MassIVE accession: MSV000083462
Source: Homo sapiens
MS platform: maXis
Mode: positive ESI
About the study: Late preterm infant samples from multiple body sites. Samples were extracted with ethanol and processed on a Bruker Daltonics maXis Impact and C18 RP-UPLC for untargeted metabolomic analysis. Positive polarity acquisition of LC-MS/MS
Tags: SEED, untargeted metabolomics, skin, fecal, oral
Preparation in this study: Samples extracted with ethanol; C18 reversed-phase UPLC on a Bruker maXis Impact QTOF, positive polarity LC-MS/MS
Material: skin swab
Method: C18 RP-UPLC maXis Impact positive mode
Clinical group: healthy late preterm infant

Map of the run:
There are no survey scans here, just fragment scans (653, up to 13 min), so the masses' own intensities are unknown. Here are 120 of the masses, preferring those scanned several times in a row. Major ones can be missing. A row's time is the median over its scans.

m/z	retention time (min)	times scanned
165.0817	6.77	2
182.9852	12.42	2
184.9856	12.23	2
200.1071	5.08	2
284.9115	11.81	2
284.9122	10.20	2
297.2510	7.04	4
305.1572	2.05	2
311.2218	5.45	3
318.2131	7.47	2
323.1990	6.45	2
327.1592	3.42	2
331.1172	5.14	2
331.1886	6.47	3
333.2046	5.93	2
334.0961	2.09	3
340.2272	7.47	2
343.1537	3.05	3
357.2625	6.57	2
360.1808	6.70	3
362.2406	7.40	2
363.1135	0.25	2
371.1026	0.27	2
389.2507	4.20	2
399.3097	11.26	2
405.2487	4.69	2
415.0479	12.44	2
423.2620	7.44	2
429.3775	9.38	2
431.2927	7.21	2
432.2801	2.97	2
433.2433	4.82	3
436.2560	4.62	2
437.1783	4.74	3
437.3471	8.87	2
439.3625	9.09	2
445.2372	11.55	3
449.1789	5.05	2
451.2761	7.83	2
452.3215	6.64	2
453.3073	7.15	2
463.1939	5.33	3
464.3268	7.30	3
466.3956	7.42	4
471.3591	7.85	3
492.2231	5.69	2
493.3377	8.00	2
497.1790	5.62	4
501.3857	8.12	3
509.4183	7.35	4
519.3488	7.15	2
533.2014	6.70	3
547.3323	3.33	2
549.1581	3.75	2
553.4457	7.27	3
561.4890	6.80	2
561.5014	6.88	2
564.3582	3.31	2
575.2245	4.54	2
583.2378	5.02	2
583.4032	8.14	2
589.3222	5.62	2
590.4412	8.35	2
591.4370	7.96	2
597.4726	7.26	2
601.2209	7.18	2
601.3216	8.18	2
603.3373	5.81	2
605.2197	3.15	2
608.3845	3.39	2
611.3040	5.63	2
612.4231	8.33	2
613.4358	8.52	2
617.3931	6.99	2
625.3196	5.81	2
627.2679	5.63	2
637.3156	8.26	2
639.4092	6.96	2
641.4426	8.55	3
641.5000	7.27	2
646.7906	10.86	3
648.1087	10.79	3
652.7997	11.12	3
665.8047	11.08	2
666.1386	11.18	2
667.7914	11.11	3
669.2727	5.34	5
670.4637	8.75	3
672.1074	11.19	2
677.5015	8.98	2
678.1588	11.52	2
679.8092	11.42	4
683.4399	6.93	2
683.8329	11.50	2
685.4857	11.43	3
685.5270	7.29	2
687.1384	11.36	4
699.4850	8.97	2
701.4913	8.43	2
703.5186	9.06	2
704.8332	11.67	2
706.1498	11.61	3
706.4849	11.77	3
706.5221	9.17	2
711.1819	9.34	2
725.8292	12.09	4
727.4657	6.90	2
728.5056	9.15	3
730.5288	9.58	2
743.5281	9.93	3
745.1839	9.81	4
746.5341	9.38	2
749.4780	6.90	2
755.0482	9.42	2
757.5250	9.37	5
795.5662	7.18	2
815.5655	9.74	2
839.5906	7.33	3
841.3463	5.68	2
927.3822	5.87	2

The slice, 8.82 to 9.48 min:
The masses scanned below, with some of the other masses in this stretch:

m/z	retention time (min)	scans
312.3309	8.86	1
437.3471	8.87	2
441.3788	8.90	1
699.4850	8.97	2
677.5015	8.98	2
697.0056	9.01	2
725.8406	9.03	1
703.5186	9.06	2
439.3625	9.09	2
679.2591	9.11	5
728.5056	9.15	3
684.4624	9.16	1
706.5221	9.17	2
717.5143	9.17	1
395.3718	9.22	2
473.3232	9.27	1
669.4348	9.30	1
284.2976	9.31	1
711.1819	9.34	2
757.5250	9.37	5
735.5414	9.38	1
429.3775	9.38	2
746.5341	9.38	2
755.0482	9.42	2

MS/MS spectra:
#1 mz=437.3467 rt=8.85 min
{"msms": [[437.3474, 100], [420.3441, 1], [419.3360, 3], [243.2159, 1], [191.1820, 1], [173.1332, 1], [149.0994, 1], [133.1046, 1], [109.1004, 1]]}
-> Ion formula C30H45O2+; adduct and structure open. Estimated probability 0.93. Class: Prenol lipids. This scan alone may not settle the call.
Candidates for C30H44O2 [M+H]+, with the chance of each: 8% CC1CCC2(C)CCC3(C)C(=CC(=O)C4C5(C)C=CC(=O)C(C)(C)C5CCC43C)C2C1C (in silico); 7% CC1(C)CCC2(C)CCC3(C)C(=CC(=O)C4C5(C)C=CC(=O)C(C)(C)C5CCC43C)C2C1 (in silico); 85% not listed
Peaks: m/z 109.1004 C8H13+; m/z 173.1332 C13H17+; m/z 191.1820 C14H23+; m/z 419.3360 C30H43O+; m/z 437.3474 C30H45O2+ precursor

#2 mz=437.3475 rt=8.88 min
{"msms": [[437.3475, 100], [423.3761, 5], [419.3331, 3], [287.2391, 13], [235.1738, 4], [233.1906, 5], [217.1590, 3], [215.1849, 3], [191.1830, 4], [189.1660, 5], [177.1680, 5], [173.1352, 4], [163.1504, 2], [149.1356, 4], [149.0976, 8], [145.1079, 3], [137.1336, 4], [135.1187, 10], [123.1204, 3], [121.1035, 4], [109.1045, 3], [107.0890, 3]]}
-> Ion formula C30H45O2+; adduct and structure open. This scan alone may not settle the call.

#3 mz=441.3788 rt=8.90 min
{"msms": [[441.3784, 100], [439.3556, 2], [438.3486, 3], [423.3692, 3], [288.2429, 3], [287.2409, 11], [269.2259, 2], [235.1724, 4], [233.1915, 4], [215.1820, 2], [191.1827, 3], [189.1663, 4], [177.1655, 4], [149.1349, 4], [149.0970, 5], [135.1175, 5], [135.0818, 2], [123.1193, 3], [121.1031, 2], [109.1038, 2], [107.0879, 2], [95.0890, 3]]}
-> Tentative composition C30H49O2+. This scan alone may not settle the call. Estimated probability 0.85.
Candidates for C30H48O2 [M+H]+, with the chance of each: 12% 11-oxo-alpha-amyrin, CC1CCC2(C)CCC3(C)C(=CC(=O)C4C5(C)CCC(O)C(C)(C)C5CCC43C)C2C1C; 10% 11-oxo-beta-amyrin, CC1(C)CCC2(C)CCC3(C)C(=CC(=O)C4C5(C)CCC(O)C(C)(C)C5CCC43C)C2C1; 78% not listed
Peaks: m/z 121.1031 C9H13+; m/z 135.0818 C9H11O+; m/z 135.1175 C10H15+; m/z 149.0970 C10H13O+; m/z 177.1655 C13H21+; m/z 189.1663 C14H21+; m/z 215.1820 C16H23+; m/z 233.1915 C16H25O+; m/z 235.1724 C15H23O2+; m/z 269.2259 C20H29+; m/z 287.2409 C20H31O+; m/z 441.3784 C30H49O2+ precursor

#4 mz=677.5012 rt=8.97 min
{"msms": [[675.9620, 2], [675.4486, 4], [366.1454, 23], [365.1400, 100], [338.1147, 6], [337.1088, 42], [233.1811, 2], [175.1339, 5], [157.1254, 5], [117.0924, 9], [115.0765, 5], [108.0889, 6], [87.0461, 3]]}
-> Tentative composition C37H70N2NaO7+. This scan alone may not settle the call.

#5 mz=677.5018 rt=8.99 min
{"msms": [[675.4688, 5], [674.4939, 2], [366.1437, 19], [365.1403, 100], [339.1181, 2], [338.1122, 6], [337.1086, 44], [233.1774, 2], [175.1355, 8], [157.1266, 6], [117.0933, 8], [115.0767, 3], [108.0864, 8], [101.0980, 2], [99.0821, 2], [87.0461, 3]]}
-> Tentative composition C37H70N2NaO7+. This scan alone may not settle the call.

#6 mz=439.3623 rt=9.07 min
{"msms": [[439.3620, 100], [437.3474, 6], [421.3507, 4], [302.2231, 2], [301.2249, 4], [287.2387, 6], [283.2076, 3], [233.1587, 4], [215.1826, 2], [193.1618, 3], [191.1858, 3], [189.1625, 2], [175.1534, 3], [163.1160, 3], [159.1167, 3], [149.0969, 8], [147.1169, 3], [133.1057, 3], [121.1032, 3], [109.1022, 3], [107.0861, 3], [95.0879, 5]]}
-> Ion formula C30H47O2+; adduct and structure open. This scan alone may not settle the call. Estimated probability 0.94.
Peaks: m/z 107.0861 C8H11+; m/z 109.1022 C8H13+; m/z 121.1032 C9H13+; m/z 147.1169 C11H15+; m/z 149.0969 C10H13O+; m/z 159.1167 C12H15+; m/z 189.1625 C14H21+; m/z 283.2076 C20H27O+; m/z 287.2387 C20H31O+; m/z 421.3507 C30H45O+; m/z 439.3620 C30H47O2+ precursor

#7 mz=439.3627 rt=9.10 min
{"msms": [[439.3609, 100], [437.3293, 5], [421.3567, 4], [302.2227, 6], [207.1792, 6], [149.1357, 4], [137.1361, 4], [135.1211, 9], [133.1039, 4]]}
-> Tentative composition C30H47O2+. This scan alone may not settle the call.

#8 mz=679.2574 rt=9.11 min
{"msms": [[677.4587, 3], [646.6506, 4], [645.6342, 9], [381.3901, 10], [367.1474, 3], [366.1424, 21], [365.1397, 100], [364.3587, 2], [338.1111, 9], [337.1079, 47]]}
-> Formula candidates: C33H43O15+, score 0.27.

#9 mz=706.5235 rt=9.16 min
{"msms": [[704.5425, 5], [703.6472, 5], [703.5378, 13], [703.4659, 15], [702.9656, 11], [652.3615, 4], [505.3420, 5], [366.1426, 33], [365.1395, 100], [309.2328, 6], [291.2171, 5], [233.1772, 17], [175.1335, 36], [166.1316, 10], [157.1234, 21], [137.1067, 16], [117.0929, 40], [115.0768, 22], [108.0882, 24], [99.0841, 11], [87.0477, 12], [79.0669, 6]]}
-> Tentative composition C41H73NO6P+. This ion alone may not settle the call.

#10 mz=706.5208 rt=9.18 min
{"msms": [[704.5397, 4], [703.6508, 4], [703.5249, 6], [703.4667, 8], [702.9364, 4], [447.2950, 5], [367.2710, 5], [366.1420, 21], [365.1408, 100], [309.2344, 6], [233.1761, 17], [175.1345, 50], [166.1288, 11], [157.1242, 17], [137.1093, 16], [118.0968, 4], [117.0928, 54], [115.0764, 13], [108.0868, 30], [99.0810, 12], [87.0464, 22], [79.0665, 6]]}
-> Tentative composition C41H73NO6P+. This ion alone may not settle the call.

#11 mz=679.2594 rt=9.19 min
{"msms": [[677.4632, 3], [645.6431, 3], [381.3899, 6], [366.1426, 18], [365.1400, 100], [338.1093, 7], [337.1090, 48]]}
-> Formula candidates: C33H43O15+, score 0.36; C31H44NaO15+, score 0.16.

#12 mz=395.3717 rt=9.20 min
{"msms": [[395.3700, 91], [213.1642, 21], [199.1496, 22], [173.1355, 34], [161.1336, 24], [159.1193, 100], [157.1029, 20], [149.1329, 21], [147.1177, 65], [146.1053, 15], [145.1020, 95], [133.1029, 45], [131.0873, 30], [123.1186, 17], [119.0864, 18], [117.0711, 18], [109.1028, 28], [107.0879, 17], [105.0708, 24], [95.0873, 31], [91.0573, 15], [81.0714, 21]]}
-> Tentative composition C29H47+. Estimated probability 0.84. Class: Steroids and steroid derivatives. This scan alone may not settle the call.
Candidates, with the chance of each: 13% Ikshusterol, CCC(CCC(C)C1CCC2C3C(O)C=C4CC(O)CCC4(C)C3CCC12C)C(C)C as [M+H-2H2O]+; 3% Stigmast-4-ene-3,6-diol, CCC(CCC(C)C1CCC2C3CC(O)C4=CC(O)CCC4(C)C3CCC12C)C(C)C as [M+H-2H2O]+; 3% CCC(CCC(C)C1CCC2C3C=CC4=CC=CCC4(C)C3CCC12C)C(C)C as [M+H]+; 81% not listed
Peaks: m/z 81.0714 C6H9+; m/z 95.0873 C7H11+; m/z 105.0708 C8H9+; m/z 109.1028 C8H13+; m/z 117.0711 C9H9+; m/z 119.0864 C9H11+; m/z 123.1186 C9H15+; m/z 131.0873 C10H11+; m/z 133.1029 C10H13+; m/z 145.1020 C11H13+; m/z 147.1177 C11H15+; m/z 149.1329 C11H17+; m/z 157.1029 C12H13+; m/z 161.1336 C12H17+; m/z 199.1496 C15H19+; m/z 213.1642 C16H21+; m/z 395.3700 C29H47+ precursor

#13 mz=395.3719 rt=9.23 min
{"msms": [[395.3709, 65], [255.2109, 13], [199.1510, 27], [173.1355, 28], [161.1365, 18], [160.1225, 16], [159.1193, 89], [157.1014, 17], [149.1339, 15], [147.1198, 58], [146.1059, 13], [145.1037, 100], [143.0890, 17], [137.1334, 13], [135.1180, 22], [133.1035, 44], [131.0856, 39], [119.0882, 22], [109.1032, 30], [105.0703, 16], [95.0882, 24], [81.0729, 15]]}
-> Tentative composition C29H47+. This scan alone may not settle the call. Much of the strong signal is not assigned to this ion.

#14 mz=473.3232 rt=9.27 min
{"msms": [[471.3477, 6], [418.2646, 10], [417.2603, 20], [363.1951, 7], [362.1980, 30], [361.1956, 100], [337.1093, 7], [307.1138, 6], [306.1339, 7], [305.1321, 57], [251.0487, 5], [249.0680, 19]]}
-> Tentative composition C29H46O3P+. This scan alone may not settle the call. Estimated probability 0.72.
Candidates for C29H45O3P [M+H]+, with the chance of each: 16% CC(C)(C)c1ccc(OP(C)(=O)Oc2ccc(C(C)(C)C)cc2C(C)(C)C)c(C(C)(C)C)c1; 9% bis(2,4-ditert-butylphenyl) methyl phosphite, COP(Oc1ccc(C(C)(C)C)cc1C(C)(C)C)Oc1ccc(C(C)(C)C)cc1C(C)(C)C; 7% Cc1cc(C(C)(C)C)c(OP(O)Oc2ccc(C(C)(C)C)cc2C(C)(C)C)c(C(C)(C)C)c1; 68% not listed
Peaks: m/z 305.1321 C17H22O3P+; m/z 361.1956 C21H30O3P+; m/z 417.2603 C25H38O3P+

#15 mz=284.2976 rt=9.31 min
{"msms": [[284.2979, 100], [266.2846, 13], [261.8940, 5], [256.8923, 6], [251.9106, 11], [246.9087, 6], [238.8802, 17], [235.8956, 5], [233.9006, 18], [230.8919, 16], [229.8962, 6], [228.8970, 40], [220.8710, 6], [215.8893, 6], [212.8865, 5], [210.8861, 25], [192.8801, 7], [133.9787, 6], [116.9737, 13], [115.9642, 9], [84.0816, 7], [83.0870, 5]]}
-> Likely inorganic or metal-containing ion. Estimated probability 0.80.

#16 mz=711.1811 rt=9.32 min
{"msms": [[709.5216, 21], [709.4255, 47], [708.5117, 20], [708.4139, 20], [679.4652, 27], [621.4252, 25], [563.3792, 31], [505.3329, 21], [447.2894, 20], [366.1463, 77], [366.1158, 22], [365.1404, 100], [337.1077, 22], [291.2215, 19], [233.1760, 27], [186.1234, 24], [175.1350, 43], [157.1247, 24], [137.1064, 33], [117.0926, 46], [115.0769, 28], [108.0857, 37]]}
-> Unknown.

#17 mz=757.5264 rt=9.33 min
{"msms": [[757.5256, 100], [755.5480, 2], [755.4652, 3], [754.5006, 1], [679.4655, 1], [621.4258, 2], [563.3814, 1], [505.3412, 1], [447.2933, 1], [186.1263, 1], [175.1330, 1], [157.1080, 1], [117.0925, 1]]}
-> Tentative composition C42H75N2NaO6P+. This ion alone may not settle the call.

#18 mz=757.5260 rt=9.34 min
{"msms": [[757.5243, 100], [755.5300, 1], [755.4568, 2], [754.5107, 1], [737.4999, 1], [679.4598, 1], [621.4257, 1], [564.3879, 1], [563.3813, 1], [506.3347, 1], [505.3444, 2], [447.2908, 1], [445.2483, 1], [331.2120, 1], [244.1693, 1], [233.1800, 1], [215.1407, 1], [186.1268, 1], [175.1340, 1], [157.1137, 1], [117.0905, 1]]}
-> Tentative composition C42H75N2NaO6P+. This ion alone may not settle the call. Estimated probability 0.83.
Peaks: m/z 117.0905 C6H13O2+; m/z 175.1340 C9H19O3+; m/z 564.3879 C32H55NO5P+; m/z 757.5243 C42H75N2NaO6P+ precursor

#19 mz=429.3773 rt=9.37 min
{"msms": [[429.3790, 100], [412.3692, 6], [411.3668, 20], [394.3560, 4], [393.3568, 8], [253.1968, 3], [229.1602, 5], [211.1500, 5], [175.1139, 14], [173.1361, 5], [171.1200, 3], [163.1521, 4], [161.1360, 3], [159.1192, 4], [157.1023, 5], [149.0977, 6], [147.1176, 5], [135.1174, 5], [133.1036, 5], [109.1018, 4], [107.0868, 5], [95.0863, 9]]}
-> Tentatively CCC(CCC(C)C1CCC2C3C(=O)C=C4CC(O)CCC4(C)C3CCC12C)C(C)C or a related isomer (C29H48O2, [M+H]+). Estimated probability 0.51. Class: Steroids and steroid derivatives.
Candidates for C29H48O2 [M+H]+, with the chance of each: 35% CCC(CCC(C)C1CCC2C3C(=O)C=C4CC(O)CCC4(C)C3CCC12C)C(C)C; 7% CCC(CCC(C)C1CCC2C3C(C=O)=C4CC(O)CCC4(C)C3CCC12C)C(C)C; 5% Stigmastane-3,6-dione, CCC(CCC(C)C1CCC2C3CC(=O)C4CC(=O)CCC4(C)C3CCC12C)C(C)C; 53% not listed
Peaks: m/z 95.0863 C7H11+; m/z 107.0868 C8H11+; m/z 109.1018 C8H13+; m/z 135.1174 C10H15+; m/z 147.1176 C11H15+; m/z 149.0977 C10H13O+; m/z 157.1023 C12H13+; m/z 175.1139 C12H15O+; m/z 211.1500 C16H19+; m/z 229.1602 C16H21O+; m/z 393.3568 C29H45+; m/z 411.3668 C29H47O+

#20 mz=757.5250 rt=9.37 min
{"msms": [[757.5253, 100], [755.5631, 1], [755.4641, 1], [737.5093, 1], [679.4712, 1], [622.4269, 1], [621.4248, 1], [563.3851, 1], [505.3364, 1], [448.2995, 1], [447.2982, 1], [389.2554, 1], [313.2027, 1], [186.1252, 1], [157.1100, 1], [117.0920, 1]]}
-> Tentative composition C42H75N2NaO6P+. This ion alone may not settle the call. Estimated probability 0.86.
Peaks: m/z 117.0920 C6H13O2+; m/z 186.1252 C11H17NNa+; m/z 757.5253 C42H75N2NaO6P+ precursor

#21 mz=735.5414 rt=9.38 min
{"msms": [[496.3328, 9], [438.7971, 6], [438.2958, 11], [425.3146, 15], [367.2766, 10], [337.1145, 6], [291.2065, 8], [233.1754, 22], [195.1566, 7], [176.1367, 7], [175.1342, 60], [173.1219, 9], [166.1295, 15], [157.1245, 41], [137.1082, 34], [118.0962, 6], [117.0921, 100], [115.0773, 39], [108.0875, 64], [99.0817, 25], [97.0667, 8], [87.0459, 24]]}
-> Tentative composition C42H76N2O6P+. This scan alone may not settle the call. Estimated probability 0.83.
Peaks: m/z 87.0459 C4H7O2+; m/z 97.0667 C6H9O+; m/z 99.0817 C6H11O+; m/z 115.0773 C6H11O2+; m/z 117.0921 C6H13O2+; m/z 157.1245 C9H17O2+; m/z 438.2958 C21H45NO6P+

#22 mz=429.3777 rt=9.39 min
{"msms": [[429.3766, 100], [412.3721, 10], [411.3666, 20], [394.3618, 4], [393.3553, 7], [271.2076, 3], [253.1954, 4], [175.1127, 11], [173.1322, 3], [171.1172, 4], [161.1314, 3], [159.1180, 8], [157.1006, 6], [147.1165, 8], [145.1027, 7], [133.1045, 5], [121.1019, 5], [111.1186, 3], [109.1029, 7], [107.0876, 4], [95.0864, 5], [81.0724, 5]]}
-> Tentatively CCC(CCC(C)C1CCC2C3C(=O)C=C4CC(O)CCC4(C)C3CCC12C)C(C)C or a related isomer (C29H48O2, [M+H]+). Estimated probability 0.51. Class: Steroids and steroid derivatives.
Candidates for C29H48O2 [M+H]+, with the chance of each: 35% CCC(CCC(C)C1CCC2C3C(=O)C=C4CC(O)CCC4(C)C3CCC12C)C(C)C; 7% CCC(CCC(C)C1CCC2C3C(C=O)=C4CC(O)CCC4(C)C3CCC12C)C(C)C; 5% Stigmastane-3,6-dione, CCC(CCC(C)C1CCC2C3CC(=O)C4CC(=O)CCC4(C)C3CCC12C)C(C)C; 53% not listed
Peaks: m/z 95.0864 C7H11+; m/z 107.0876 C8H11+; m/z 109.1029 C8H13+; m/z 111.1186 C8H15+; m/z 121.1019 C9H13+; m/z 145.1027 C11H13+; m/z 147.1165 C11H15+; m/z 157.1006 C12H13+; m/z 159.1180 C12H15+; m/z 161.1314 C12H17+; m/z 171.1172 C13H15+; m/z 173.1322 C13H17+; m/z 175.1127 C12H15O+; m/z 271.2076 C19H27O+; m/z 393.3553 C29H45+; m/z 411.3666 C29H47O+; m/z 429.3766 C29H49O2+ precursor

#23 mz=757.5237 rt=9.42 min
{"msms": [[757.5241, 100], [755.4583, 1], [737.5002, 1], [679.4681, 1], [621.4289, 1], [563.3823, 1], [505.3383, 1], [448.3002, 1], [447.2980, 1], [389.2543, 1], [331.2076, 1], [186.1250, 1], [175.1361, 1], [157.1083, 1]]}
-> Tentative composition C42H75N2NaO6P+. This ion alone may not settle the call. Estimated probability 0.87.
Peaks: m/z 186.1250 C11H17NNa+; m/z 757.5241 C42H75N2NaO6P+ precursor

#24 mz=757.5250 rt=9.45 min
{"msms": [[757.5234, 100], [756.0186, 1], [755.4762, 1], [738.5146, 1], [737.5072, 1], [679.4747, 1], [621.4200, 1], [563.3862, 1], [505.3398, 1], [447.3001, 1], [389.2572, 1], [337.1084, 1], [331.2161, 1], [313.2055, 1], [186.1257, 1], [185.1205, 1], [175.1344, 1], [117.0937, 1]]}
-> Tentative composition C42H75N2NaO6P+. This ion alone may not settle the call. Estimated probability 0.88.
Peaks: m/z 186.1257 C11H17NNa+; m/z 679.4747 C36H69N2NaO6P+; m/z 757.5234 C42H75N2NaO6P+ precursor

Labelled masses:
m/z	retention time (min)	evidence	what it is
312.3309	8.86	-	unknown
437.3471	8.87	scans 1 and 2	probably C30H45O2+
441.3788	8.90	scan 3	tentatively C30H49O2+
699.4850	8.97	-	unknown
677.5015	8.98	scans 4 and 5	tentatively C37H70N2NaO7+
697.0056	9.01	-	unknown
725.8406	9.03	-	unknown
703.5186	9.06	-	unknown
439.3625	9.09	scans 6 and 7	probably C30H47O2+
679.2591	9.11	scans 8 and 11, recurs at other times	unknown (perhaps background, or a peak's tail)
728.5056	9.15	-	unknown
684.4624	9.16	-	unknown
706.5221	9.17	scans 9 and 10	tentatively C41H73NO6P+
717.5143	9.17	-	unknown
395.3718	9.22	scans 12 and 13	tentatively C29H47+
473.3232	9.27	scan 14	tentatively C29H46O3P+
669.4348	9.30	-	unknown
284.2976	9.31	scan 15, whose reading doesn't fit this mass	unknown
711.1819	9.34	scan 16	unknown
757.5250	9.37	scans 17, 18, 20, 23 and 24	tentatively C42H75N2NaO6P+
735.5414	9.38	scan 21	tentatively C42H76N2O6P+
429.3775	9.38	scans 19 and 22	tentatively CCC(CCC(C)C1CCC2C3C(=O)C=C4CC(O)CCC4(C)C3CCC12C)C(C)C or an isomer, C29H48O2 [M+H]+
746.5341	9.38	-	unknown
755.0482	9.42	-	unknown